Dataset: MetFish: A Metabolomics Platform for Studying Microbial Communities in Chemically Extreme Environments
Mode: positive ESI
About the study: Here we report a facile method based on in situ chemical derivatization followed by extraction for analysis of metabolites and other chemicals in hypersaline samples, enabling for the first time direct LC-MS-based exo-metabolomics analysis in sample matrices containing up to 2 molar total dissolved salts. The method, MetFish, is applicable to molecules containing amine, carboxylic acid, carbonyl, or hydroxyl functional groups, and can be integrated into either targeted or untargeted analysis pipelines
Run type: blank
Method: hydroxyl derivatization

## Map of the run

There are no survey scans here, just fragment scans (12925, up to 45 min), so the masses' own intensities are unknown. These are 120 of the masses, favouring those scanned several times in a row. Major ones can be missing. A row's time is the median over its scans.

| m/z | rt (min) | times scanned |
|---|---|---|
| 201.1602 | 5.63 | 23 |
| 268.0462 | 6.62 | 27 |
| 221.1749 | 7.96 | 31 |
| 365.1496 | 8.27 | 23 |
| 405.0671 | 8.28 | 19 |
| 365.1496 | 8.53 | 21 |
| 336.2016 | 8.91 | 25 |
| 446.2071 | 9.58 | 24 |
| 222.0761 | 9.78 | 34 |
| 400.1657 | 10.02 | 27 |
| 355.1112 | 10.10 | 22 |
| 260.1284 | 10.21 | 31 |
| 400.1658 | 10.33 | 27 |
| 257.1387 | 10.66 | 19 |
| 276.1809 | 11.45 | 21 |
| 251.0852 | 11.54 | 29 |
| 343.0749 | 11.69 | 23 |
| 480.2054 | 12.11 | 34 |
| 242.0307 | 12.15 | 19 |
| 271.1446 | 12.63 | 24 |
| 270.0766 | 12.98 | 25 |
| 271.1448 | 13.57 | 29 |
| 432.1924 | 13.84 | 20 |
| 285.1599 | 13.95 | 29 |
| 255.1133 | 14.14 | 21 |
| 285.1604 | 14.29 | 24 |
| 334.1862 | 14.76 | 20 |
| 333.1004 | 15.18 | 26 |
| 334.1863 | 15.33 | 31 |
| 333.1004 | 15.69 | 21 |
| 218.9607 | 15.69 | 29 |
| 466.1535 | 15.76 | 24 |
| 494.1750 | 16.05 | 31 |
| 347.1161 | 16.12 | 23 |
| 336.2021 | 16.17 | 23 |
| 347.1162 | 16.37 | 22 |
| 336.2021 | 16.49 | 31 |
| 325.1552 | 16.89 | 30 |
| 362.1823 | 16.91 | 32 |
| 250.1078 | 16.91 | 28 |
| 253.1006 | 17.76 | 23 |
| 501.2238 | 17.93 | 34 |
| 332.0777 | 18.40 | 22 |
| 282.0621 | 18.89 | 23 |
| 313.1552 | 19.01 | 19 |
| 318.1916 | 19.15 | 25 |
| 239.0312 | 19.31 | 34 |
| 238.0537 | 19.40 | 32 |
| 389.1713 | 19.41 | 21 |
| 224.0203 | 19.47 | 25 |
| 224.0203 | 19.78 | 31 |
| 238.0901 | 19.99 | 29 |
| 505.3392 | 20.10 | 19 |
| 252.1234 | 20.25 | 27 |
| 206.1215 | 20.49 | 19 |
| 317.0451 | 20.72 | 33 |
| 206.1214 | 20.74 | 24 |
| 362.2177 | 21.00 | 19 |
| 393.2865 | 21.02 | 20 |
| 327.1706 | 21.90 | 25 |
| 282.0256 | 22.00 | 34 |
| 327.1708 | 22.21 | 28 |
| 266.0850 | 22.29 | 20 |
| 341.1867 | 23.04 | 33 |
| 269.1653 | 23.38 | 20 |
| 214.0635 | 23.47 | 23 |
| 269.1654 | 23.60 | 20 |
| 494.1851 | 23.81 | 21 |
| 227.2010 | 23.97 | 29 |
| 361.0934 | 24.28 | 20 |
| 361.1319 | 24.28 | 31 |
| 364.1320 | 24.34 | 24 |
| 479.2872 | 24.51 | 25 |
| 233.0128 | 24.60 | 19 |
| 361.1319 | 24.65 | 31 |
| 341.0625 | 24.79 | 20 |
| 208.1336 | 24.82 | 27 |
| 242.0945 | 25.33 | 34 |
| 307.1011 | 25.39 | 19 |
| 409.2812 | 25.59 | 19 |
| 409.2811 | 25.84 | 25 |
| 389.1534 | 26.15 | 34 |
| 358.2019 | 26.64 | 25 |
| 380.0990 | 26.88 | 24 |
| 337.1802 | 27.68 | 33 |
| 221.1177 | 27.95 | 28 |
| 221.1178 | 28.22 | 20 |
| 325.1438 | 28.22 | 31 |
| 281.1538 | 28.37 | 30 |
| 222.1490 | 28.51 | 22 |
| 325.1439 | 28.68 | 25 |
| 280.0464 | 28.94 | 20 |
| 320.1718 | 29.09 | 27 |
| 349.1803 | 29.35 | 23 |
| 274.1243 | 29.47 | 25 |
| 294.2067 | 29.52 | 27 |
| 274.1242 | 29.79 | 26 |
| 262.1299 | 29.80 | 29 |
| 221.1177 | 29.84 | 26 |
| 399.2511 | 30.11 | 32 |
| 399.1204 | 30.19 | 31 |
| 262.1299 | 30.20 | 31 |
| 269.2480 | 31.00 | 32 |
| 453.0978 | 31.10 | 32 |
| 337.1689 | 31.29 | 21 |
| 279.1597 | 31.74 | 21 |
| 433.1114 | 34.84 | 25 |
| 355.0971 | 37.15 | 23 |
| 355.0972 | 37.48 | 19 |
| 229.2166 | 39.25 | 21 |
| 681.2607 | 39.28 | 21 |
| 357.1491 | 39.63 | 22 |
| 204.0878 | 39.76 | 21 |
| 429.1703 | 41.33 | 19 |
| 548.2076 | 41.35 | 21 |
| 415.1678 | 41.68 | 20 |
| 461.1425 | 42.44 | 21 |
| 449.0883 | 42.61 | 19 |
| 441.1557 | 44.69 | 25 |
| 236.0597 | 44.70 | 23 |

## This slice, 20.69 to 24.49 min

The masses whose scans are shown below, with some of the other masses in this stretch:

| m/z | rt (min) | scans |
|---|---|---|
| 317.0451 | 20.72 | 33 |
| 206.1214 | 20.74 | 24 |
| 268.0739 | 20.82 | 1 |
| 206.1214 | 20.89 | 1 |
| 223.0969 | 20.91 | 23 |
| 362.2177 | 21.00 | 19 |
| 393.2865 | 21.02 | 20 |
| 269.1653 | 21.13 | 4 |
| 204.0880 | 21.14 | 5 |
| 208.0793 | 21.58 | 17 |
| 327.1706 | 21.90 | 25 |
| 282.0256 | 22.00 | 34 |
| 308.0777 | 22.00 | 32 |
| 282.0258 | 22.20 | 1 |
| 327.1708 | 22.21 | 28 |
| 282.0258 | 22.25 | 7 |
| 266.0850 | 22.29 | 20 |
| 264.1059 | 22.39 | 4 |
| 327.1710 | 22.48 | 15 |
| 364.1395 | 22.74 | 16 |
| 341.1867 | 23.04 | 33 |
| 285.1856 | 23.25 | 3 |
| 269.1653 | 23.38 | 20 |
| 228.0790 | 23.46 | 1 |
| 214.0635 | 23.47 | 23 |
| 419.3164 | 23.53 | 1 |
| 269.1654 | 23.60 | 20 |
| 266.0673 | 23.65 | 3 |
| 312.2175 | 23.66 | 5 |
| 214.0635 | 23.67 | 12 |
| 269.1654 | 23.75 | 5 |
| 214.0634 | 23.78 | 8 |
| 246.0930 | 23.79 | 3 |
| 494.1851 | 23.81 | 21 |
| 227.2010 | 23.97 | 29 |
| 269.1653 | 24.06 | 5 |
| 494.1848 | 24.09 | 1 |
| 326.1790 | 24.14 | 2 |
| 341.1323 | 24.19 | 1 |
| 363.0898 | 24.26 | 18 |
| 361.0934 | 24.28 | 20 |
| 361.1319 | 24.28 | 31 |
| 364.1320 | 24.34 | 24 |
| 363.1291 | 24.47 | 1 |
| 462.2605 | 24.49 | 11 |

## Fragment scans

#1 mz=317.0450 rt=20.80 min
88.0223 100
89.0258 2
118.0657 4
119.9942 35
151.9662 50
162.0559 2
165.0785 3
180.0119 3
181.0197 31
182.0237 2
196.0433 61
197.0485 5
Formula candidates: C11H13N2O7S+ 0.30. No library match.

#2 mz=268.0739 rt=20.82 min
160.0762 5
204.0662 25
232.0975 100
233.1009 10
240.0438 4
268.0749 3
Likely formula C13H14ClNO3 ([M+H]+, ion C13H15ClNO3+). Estimated probability 0.85. Likely class: Indoles and derivatives.
Peak formulas, by exact mass: 160.0762 = C10H10NO+; 204.0662 = C11H10NO3+; 232.0975 = C13H14NO3+; 240.0438 = C11H11ClNO3+; 268.0749 = C13H15ClNO3+ precursor

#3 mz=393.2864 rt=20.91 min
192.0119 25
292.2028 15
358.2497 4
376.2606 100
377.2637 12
Likely formula C21H33N3O3 ([M+NH4]+, ion C21H37N4O3+). Estimated probability 0.86. Likely class: Benzene and substituted derivatives.
Structure candidates for C21H33N3O3 [M+NH4]+, most likely first: CC(C)(C)C(=O)Nc1cc(NC(=O)C(C)(C)C)cc(NC(=O)C(C)(C)C)c1, p=52%; N-[3,5-bis(2-methylbutanoylamino)phenyl]-2-methylbutanamide, CCC(C)C(=O)Nc1cc(NC(=O)C(C)CC)cc(NC(=O)C(C)CC)c1, p=5%; something else, p=43%
Peak formulas, by exact mass: 292.2028 = C16H26N3O2+; 358.2497 = C21H32N3O2+; 376.2606 = C21H34N3O3+

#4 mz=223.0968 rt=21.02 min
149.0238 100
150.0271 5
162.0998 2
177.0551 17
[M+H]+ of C12H14O4; probably Diethyl phthalate, CCOC(=O)c1ccccc1C(=O)OCC or a near isomer. Estimated probability 0.71.
Structure candidates for C12H14O4 [M+H]+, most likely first: Diethyl phthalate, CCOC(=O)c1ccccc1C(=O)OCC, p=43%; something else, p=57%
Peak formulas, by exact mass: 149.0238 = C8H5O3+; 177.0551 = C10H9O3+

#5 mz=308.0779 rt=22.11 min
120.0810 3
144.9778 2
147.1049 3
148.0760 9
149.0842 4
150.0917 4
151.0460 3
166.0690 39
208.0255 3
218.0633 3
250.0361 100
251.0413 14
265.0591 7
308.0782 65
Best ion formula, uncertain: C15H18NO2S2+. Estimated probability 0.66.
Peak formulas, by exact mass: 148.0760 = C9H10NO+; 150.0917 = C9H12NO+; 166.0690 = C9H12NS+; 250.0361 = C12H12NOS2+; 308.0782 = C15H18NO2S2+ precursor

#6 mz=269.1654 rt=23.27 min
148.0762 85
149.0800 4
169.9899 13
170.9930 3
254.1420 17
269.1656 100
[M+H]+ of C17H20N2O; best candidate, uncertain: Michler`s ketone, CN(C)c1ccc(C(=O)c2ccc(N(C)C)cc2)cc1. Estimated probability 0.51. Likely class: Benzene and substituted derivatives.
Structure candidates for C17H20N2O [M+H]+, most likely first: Michler`s ketone, CN(C)c1ccc(C(=O)c2ccc(N(C)C)cc2)cc1, p=51%; something else, p=49%
Peak formulas, by exact mass: 148.0762 = C9H10NO+; 254.1420 = C16H18N2O+•; 269.1656 = C17H21N2O+ precursor

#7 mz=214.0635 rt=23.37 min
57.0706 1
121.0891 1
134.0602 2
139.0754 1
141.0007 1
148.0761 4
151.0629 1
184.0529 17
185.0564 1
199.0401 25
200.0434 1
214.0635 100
Best ion formula, uncertain: C10H13ClNO2+. Estimated probability 0.58.
Structure candidates for C10H12ClNO2 [M+H]+, most likely first: CN(C)c1ccc(C(=O)OCCl)cc1 (in silico), p=11%; something else, p=89%
Peak formulas, by exact mass: 134.0602 = C8H8NO+; 148.0761 = C9H10NO+; 184.0529 = C9H11ClNO+; 199.0401 = C9H10ClNO2+•; 214.0635 = C10H13ClNO2+ precursor

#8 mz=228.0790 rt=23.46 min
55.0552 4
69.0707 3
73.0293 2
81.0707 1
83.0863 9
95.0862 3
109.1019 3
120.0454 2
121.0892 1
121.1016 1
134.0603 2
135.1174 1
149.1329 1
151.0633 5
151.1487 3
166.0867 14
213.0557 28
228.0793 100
By mass alone: 135.1174 C10H15+, 109.1019 C8H13+, 95.0862 C7H11+, 83.0863 C6H11+, 73.0293 C3H5O2+, 69.0707 C5H9+, 55.0552 C4H7+. Formula candidates: C11H15ClNO2+ 0.48. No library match.

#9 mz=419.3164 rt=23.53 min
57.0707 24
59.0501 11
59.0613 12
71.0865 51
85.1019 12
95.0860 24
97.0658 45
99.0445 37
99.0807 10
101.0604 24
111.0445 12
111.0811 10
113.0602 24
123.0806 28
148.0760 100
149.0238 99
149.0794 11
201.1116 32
Best ion formula, uncertain: C26H43O4+. Estimated probability 0.86.
Structure candidates for C26H42O4 [M+H]+, most likely first: Maxacalcitol, C=C1C(=CC=C2CCCC3(C)C2CCC3C(C)OCCC(C)(C)O)CC(O)CC1O, p=10%; Diisononyl phthalate, CC(C)CCCCCCOC(=O)c1ccccc1C(=O)OCCCCCCC(C)C, p=6%; bis(4,5-dimethylheptyl) benzene-1,2-dicarboxylate, CCC(C)C(C)CCCOC(=O)c1ccccc1C(=O)OCCCC(C)C(C)CC, p=5%; bis(2-ethylheptyl) benzene-1,2-dicarboxylate, CCCCCC(CC)COC(=O)c1ccccc1C(=O)OCC(CC)CCCCC, p=4%; Octyl decyl phthalate, CCCCCCCCCCOC(=O)c1ccccc1C(=O)OCCCCCCCC, p=4%; something else, p=71%
Peak formulas, by exact mass: 57.0707 = C4H9+; 59.0501 = C3H7O+; 71.0865 = C5H11+; 85.1019 = C6H13+; 95.0860 = C7H11+; 97.0658 = C6H9O+; 99.0445 = C5H7O2+; 99.0807 = C6H11O+; 101.0604 = C5H9O2+; 111.0445 = C6H7O2+; 111.0811 = C7H11O+; 113.0602 = C6H9O2+; 123.0806 = C8H11O+; 149.0238 = C8H5O3+

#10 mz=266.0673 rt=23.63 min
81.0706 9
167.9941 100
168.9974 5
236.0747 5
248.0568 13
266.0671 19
[M+H]+ of C13H15NOS2; a weak lead is 2-(1,3-benzothiazol-2-ylsulfanyl)cyclohexan-1-ol, OC1CCCCC1Sc1nc2ccccc2s1 or something close to it. Estimated probability 0.52. Likely class: Benzothiazoles.
Structure candidates for C13H15NOS2 [M+H]+, most likely first: 2-(1,3-benzothiazol-2-ylsulfanyl)cyclohexan-1-ol, OC1CCCCC1Sc1nc2ccccc2s1, p=46%; something else, p=54%
Peak formulas, by exact mass: 81.0706 = C6H9+; 167.9941 = C7H6NS2+; 248.0568 = C13H14NS2+; 266.0671 = C13H16NOS2+ precursor

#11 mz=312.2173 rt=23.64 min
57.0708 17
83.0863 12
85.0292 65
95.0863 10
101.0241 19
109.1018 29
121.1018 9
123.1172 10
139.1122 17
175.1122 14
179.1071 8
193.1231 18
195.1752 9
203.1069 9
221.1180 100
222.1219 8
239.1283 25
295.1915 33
Likely formula C17H26O4 ([M+NH4]+, ion C17H30NO4+). Estimated probability 0.88.
Peak formulas, by exact mass: 57.0708 = C4H9+; 83.0863 = C6H11+; 85.0292 = C4H5O2+; 95.0863 = C7H11+; 101.0241 = C4H5O3+; 109.1018 = C8H13+; 121.1018 = C9H13+; 123.1172 = C9H15+; 139.1122 = C9H15O+; 179.1071 = C11H15O2+; 193.1231 = C12H17O2+; 195.1752 = C13H23O+; 239.1283 = C13H19O4+; 295.1915 = C17H27O4+

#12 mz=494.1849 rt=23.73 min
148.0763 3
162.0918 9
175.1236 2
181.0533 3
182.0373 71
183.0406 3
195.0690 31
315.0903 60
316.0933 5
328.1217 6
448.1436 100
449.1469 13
Likely formula C27H28ClN3O4 ([M+H]+, ion C27H29ClN3O4+). Estimated probability 0.74.
Peak formulas, by exact mass: 162.0918 = C10H12NO+; 182.0373 = C9H9ClNO+; 195.0690 = C10H12ClN2+; 315.0903 = C17H16ClN2O2+; 448.1436 = C25H23ClN3O3+

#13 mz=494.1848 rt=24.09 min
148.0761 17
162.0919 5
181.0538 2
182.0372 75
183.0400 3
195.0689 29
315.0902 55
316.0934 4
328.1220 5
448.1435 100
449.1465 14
Likely formula C27H28ClN3O4 ([M+H]+, ion C27H29ClN3O4+). Estimated probability 0.74.
Peak formulas, by exact mass: 148.0761 = C9H10NO+; 162.0919 = C10H12NO+; 182.0372 = C9H9ClNO+; 195.0689 = C10H12ClN2+; 315.0902 = C17H16ClN2O2+; 328.1220 = C18H19ClN3O+; 448.1435 = C25H23ClN3O3+

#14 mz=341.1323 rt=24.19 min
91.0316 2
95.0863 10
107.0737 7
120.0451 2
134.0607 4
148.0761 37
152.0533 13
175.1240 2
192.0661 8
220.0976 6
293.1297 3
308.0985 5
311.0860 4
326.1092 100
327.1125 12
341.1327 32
Likely formula C19H20N2O2S ([M+H]+, ion C19H21N2O2S+). Estimated probability 0.84.
Peak formulas, by exact mass: 95.0863 = C7H11+; 134.0607 = C8H8NO+; 148.0761 = C9H10NO+; 152.0533 = C8H10NS+; 326.1092 = C18H18N2O2S+•; 341.1327 = C19H21N2O2S+ precursor

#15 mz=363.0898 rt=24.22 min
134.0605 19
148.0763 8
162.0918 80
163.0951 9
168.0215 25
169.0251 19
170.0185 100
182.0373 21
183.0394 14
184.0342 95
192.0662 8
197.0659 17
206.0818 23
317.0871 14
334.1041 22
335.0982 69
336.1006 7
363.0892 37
Formula: undetermined. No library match.

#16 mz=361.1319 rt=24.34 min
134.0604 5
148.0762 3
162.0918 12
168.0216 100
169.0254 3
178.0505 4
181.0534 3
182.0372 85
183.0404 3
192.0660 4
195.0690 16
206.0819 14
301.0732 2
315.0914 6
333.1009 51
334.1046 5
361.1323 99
Likely formula C19H21ClN2O3 ([M+H]+, ion C19H22ClN2O3+). Estimated probability 0.93. Likely class: Benzene and substituted derivatives.
Structure candidates for C19H21ClN2O3 [M+H]+, most likely first: CCOC(=O)c1ccc(N(C)C(=O)c2ccc(N(C)C)c(Cl)c2)cc1 (in silico), p=16%; something else, p=84%
Peak formulas, by exact mass: 134.0604 = C8H8NO+; 162.0918 = C10H12NO+; 168.0216 = C8H7ClNO+; 178.0505 = C9H8NO3+; 182.0372 = C9H9ClNO+; 192.0660 = C10H10NO3+; 195.0690 = C10H12ClN2+; 206.0819 = C11H12NO3+; 315.0914 = C17H16ClN2O2+; 333.1009 = C17H18ClN2O3+; 361.1323 = C19H22ClN2O3+ precursor

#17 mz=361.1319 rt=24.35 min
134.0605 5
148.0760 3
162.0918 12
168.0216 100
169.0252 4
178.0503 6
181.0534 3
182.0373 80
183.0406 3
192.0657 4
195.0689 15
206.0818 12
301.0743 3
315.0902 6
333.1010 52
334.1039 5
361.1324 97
Likely formula C19H21ClN2O3 ([M+H]+, ion C19H22ClN2O3+). Estimated probability 0.93. Likely class: Benzene and substituted derivatives.
Structure candidates for C19H21ClN2O3 [M+H]+, most likely first: CCOC(=O)c1ccc(N(C)C(=O)c2ccc(N(C)C)c(Cl)c2)cc1 (in silico), p=16%; something else, p=84%
Peak formulas, by exact mass: 134.0605 = C8H8NO+; 162.0918 = C10H12NO+; 168.0216 = C8H7ClNO+; 178.0503 = C9H8NO3+; 182.0373 = C9H9ClNO+; 195.0689 = C10H12ClN2+; 206.0818 = C11H12NO3+; 315.0902 = C17H16ClN2O2+; 333.1010 = C17H18ClN2O3+; 361.1324 = C19H22ClN2O3+ precursor

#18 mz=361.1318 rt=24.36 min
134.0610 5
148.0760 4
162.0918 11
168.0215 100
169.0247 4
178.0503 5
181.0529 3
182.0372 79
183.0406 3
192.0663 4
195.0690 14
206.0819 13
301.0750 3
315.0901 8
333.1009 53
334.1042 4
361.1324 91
Likely formula C19H21ClN2O3 ([M+H]+, ion C19H22ClN2O3+). Estimated probability 0.93. Likely class: Benzene and substituted derivatives.
Structure candidates for C19H21ClN2O3 [M+H]+, most likely first: CCOC(=O)c1ccc(N(C)C(=O)c2ccc(N(C)C)c(Cl)c2)cc1 (in silico), p=16%; something else, p=84%
Peak formulas, by exact mass: 134.0610 = C8H8NO+; 162.0918 = C10H12NO+; 168.0215 = C8H7ClNO+; 178.0503 = C9H8NO3+; 182.0372 = C9H9ClNO+; 192.0663 = C10H10NO3+; 195.0690 = C10H12ClN2+; 206.0819 = C11H12NO3+; 315.0901 = C17H16ClN2O2+; 333.1009 = C17H18ClN2O3+; 361.1324 = C19H22ClN2O3+ precursor

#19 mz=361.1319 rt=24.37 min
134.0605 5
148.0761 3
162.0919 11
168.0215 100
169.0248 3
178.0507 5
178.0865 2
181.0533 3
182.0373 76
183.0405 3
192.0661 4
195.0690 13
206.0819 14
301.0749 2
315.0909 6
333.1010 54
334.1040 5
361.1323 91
Likely formula C19H21ClN2O3 ([M+H]+, ion C19H22ClN2O3+). Estimated probability 0.93.
Structure candidates for C19H21ClN2O3 [M+H]+, most likely first: CCOC(=O)c1ccc(N(C)C(=O)c2ccc(N(C)C)c(Cl)c2)cc1 (in silico), p=16%; something else, p=84%
Peak formulas, by exact mass: 134.0605 = C8H8NO+; 162.0919 = C10H12NO+; 168.0215 = C8H7ClNO+; 178.0507 = C9H8NO3+; 182.0373 = C9H9ClNO+; 192.0661 = C10H10NO3+; 195.0690 = C10H12ClN2+; 206.0819 = C11H12NO3+; 315.0909 = C17H16ClN2O2+; 333.1010 = C17H18ClN2O3+; 361.1323 = C19H22ClN2O3+ precursor

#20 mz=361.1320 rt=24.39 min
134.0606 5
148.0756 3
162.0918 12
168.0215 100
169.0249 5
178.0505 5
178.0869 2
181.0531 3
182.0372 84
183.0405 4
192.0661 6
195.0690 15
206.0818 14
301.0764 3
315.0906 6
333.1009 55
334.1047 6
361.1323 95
Likely formula C19H21ClN2O3 ([M+H]+, ion C19H22ClN2O3+). Estimated probability 0.93. Likely class: Benzene and substituted derivatives.
Structure candidates for C19H21ClN2O3 [M+H]+, most likely first: CCOC(=O)c1ccc(N(C)C(=O)c2ccc(N(C)C)c(Cl)c2)cc1 (in silico), p=16%; something else, p=84%
Peak formulas, by exact mass: 134.0606 = C8H8NO+; 162.0918 = C10H12NO+; 168.0215 = C8H7ClNO+; 178.0505 = C9H8NO3+; 182.0372 = C9H9ClNO+; 192.0661 = C10H10NO3+; 195.0690 = C10H12ClN2+; 206.0818 = C11H12NO3+; 315.0906 = C17H16ClN2O2+; 333.1009 = C17H18ClN2O3+; 361.1323 = C19H22ClN2O3+ precursor

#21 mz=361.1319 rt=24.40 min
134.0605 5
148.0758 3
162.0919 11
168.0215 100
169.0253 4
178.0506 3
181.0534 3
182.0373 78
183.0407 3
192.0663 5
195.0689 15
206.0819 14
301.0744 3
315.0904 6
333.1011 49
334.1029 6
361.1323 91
Likely formula C19H21ClN2O3 ([M+H]+, ion C19H22ClN2O3+). Estimated probability 0.93.
Structure candidates for C19H21ClN2O3 [M+H]+, most likely first: CCOC(=O)c1ccc(N(C)C(=O)c2ccc(N(C)C)c(Cl)c2)cc1 (in silico), p=16%; something else, p=84%
Peak formulas, by exact mass: 134.0605 = C8H8NO+; 162.0919 = C10H12NO+; 168.0215 = C8H7ClNO+; 182.0373 = C9H9ClNO+; 192.0663 = C10H10NO3+; 195.0689 = C10H12ClN2+; 206.0819 = C11H12NO3+; 315.0904 = C17H16ClN2O2+; 333.1011 = C17H18ClN2O3+; 361.1323 = C19H22ClN2O3+ precursor

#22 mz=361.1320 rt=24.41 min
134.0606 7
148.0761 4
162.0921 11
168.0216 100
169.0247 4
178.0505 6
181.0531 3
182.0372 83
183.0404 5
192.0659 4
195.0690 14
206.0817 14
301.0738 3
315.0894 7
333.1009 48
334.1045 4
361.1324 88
Likely formula C19H21ClN2O3 ([M+H]+, ion C19H22ClN2O3+). Estimated probability 0.93. Likely class: Benzene and substituted derivatives.
Structure candidates for C19H21ClN2O3 [M+H]+, most likely first: CCOC(=O)c1ccc(N(C)C(=O)c2ccc(N(C)C)c(Cl)c2)cc1 (in silico), p=16%; something else, p=84%
Peak formulas, by exact mass: 134.0606 = C8H8NO+; 162.0921 = C10H12NO+; 168.0216 = C8H7ClNO+; 178.0505 = C9H8NO3+; 182.0372 = C9H9ClNO+; 195.0690 = C10H12ClN2+; 206.0817 = C11H12NO3+; 333.1009 = C17H18ClN2O3+; 361.1324 = C19H22ClN2O3+ precursor

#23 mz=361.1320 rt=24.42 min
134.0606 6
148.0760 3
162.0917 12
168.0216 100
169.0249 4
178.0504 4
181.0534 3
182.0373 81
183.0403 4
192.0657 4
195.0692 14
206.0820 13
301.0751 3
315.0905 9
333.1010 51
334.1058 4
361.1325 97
Likely formula C19H21ClN2O3 ([M+H]+, ion C19H22ClN2O3+). Estimated probability 0.93.
Structure candidates for C19H21ClN2O3 [M+H]+, most likely first: CCOC(=O)c1ccc(N(C)C(=O)c2ccc(N(C)C)c(Cl)c2)cc1 (in silico), p=16%; something else, p=84%
Peak formulas, by exact mass: 134.0606 = C8H8NO+; 162.0917 = C10H12NO+; 168.0216 = C8H7ClNO+; 182.0373 = C9H9ClNO+; 195.0692 = C10H12ClN2+; 206.0820 = C11H12NO3+; 315.0905 = C17H16ClN2O2+; 333.1010 = C17H18ClN2O3+; 361.1325 = C19H22ClN2O3+ precursor

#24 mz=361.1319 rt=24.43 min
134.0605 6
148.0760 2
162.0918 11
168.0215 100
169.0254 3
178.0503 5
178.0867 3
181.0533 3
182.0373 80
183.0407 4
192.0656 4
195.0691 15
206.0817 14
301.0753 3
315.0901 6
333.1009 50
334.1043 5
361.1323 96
Likely formula C19H21ClN2O3 ([M+H]+, ion C19H22ClN2O3+). Estimated probability 0.93. Likely class: Benzene and substituted derivatives.
Structure candidates for C19H21ClN2O3 [M+H]+, most likely first: CCOC(=O)c1ccc(N(C)C(=O)c2ccc(N(C)C)c(Cl)c2)cc1 (in silico), p=16%; something else, p=84%
Peak formulas, by exact mass: 134.0605 = C8H8NO+; 162.0918 = C10H12NO+; 168.0215 = C8H7ClNO+; 178.0503 = C9H8NO3+; 182.0373 = C9H9ClNO+; 195.0691 = C10H12ClN2+; 206.0817 = C11H12NO3+; 315.0901 = C17H16ClN2O2+; 333.1009 = C17H18ClN2O3+; 361.1323 = C19H22ClN2O3+ precursor

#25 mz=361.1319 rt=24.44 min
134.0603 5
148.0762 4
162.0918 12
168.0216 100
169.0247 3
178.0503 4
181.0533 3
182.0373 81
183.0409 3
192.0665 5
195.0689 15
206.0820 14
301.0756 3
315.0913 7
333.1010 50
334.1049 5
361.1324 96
Likely formula C19H21ClN2O3 ([M+H]+, ion C19H22ClN2O3+). Estimated probability 0.93.
Structure candidates for C19H21ClN2O3 [M+H]+, most likely first: CCOC(=O)c1ccc(N(C)C(=O)c2ccc(N(C)C)c(Cl)c2)cc1 (in silico), p=16%; something else, p=84%
Peak formulas, by exact mass: 134.0603 = C8H8NO+; 148.0762 = C9H10NO+; 162.0918 = C10H12NO+; 168.0216 = C8H7ClNO+; 182.0373 = C9H9ClNO+; 192.0665 = C10H10NO3+; 195.0689 = C10H12ClN2+; 206.0820 = C11H12NO3+; 315.0913 = C17H16ClN2O2+; 333.1010 = C17H18ClN2O3+; 361.1324 = C19H22ClN2O3+ precursor

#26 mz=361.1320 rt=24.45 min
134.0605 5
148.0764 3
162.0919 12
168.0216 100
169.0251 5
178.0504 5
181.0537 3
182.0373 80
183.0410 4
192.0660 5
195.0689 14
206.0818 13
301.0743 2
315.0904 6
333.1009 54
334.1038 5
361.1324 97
Likely formula C19H21ClN2O3 ([M+H]+, ion C19H22ClN2O3+). Estimated probability 0.93. Likely class: Benzene and substituted derivatives.
Structure candidates for C19H21ClN2O3 [M+H]+, most likely first: CCOC(=O)c1ccc(N(C)C(=O)c2ccc(N(C)C)c(Cl)c2)cc1 (in silico), p=16%; something else, p=84%
Peak formulas, by exact mass: 134.0605 = C8H8NO+; 162.0919 = C10H12NO+; 168.0216 = C8H7ClNO+; 178.0504 = C9H8NO3+; 182.0373 = C9H9ClNO+; 192.0660 = C10H10NO3+; 195.0689 = C10H12ClN2+; 206.0818 = C11H12NO3+; 315.0904 = C17H16ClN2O2+; 333.1009 = C17H18ClN2O3+; 361.1324 = C19H22ClN2O3+ precursor

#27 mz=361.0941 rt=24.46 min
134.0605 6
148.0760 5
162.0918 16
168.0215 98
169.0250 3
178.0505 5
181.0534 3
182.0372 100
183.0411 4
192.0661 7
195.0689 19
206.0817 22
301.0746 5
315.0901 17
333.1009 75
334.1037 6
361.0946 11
Neutral losses: CO to 333.1009, CH2O2 to 315.0901. Formula candidates: C19H13N4O4+ 0.45. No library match.

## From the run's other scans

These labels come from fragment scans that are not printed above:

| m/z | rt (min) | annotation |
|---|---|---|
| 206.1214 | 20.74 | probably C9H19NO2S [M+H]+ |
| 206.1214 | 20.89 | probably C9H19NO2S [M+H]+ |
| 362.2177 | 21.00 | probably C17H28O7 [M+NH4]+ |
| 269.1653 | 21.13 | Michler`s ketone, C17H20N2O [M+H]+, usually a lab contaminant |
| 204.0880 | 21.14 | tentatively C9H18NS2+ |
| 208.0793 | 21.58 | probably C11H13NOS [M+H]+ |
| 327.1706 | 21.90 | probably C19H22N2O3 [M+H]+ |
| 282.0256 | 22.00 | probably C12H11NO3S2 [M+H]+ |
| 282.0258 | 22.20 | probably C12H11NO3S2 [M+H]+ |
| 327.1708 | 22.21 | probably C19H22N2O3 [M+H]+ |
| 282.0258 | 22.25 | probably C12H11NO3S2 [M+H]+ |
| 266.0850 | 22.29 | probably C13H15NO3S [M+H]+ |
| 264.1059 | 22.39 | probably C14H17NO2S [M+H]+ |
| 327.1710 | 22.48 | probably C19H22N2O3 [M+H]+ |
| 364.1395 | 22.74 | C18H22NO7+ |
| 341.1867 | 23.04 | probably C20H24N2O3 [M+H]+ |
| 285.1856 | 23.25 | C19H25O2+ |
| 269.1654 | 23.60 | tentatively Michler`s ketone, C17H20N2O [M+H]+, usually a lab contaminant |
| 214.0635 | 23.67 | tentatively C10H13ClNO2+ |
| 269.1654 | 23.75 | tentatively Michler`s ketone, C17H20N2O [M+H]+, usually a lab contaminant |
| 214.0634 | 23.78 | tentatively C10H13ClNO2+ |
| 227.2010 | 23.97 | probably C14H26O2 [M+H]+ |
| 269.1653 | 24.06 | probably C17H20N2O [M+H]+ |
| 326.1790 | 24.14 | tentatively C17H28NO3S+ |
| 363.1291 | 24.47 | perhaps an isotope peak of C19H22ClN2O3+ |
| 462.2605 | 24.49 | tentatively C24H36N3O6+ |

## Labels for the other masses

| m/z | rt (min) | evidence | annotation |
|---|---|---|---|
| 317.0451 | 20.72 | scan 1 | not assigned |
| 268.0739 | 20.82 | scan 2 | probably C13H14ClNO3 [M+H]+ |
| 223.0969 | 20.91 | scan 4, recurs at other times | likely Diethyl phthalate or an isomer, C12H14O4 [M+H]+, usually a lab contaminant (perhaps background, or a peak's tail) |
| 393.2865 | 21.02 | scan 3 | probably C21H33N3O3 [M+NH4]+ |
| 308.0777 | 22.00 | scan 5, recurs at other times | tentatively C15H18NO2S2+ (perhaps background, or a peak's tail) |
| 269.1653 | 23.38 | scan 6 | tentatively Michler`s ketone, C17H20N2O [M+H]+, usually a lab contaminant |
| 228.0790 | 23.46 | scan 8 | not assigned |
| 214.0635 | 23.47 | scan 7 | tentatively C10H13ClNO2+ |
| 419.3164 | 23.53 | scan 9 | tentatively C26H43O4+ |
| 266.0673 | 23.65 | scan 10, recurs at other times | tentatively 2-(1,3-benzothiazol-2-ylsulfanyl)cyclohexan-1-ol or an isomer, C13H15NOS2 [M+H]+, usually a lab contaminant (perhaps background, or a peak's tail) |
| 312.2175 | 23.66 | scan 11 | probably C17H26O4 [M+NH4]+ |
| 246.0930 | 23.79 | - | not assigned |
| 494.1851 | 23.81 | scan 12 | probably C27H28ClN3O4 [M+H]+ |
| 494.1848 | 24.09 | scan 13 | probably C27H28ClN3O4 [M+H]+ |
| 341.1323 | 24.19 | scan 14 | probably C19H20N2O2S [M+H]+ |
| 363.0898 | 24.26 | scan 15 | not assigned |
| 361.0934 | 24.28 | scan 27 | not assigned |
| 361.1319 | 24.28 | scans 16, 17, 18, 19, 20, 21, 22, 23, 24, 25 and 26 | probably C19H21ClN2O3 [M+H]+ |
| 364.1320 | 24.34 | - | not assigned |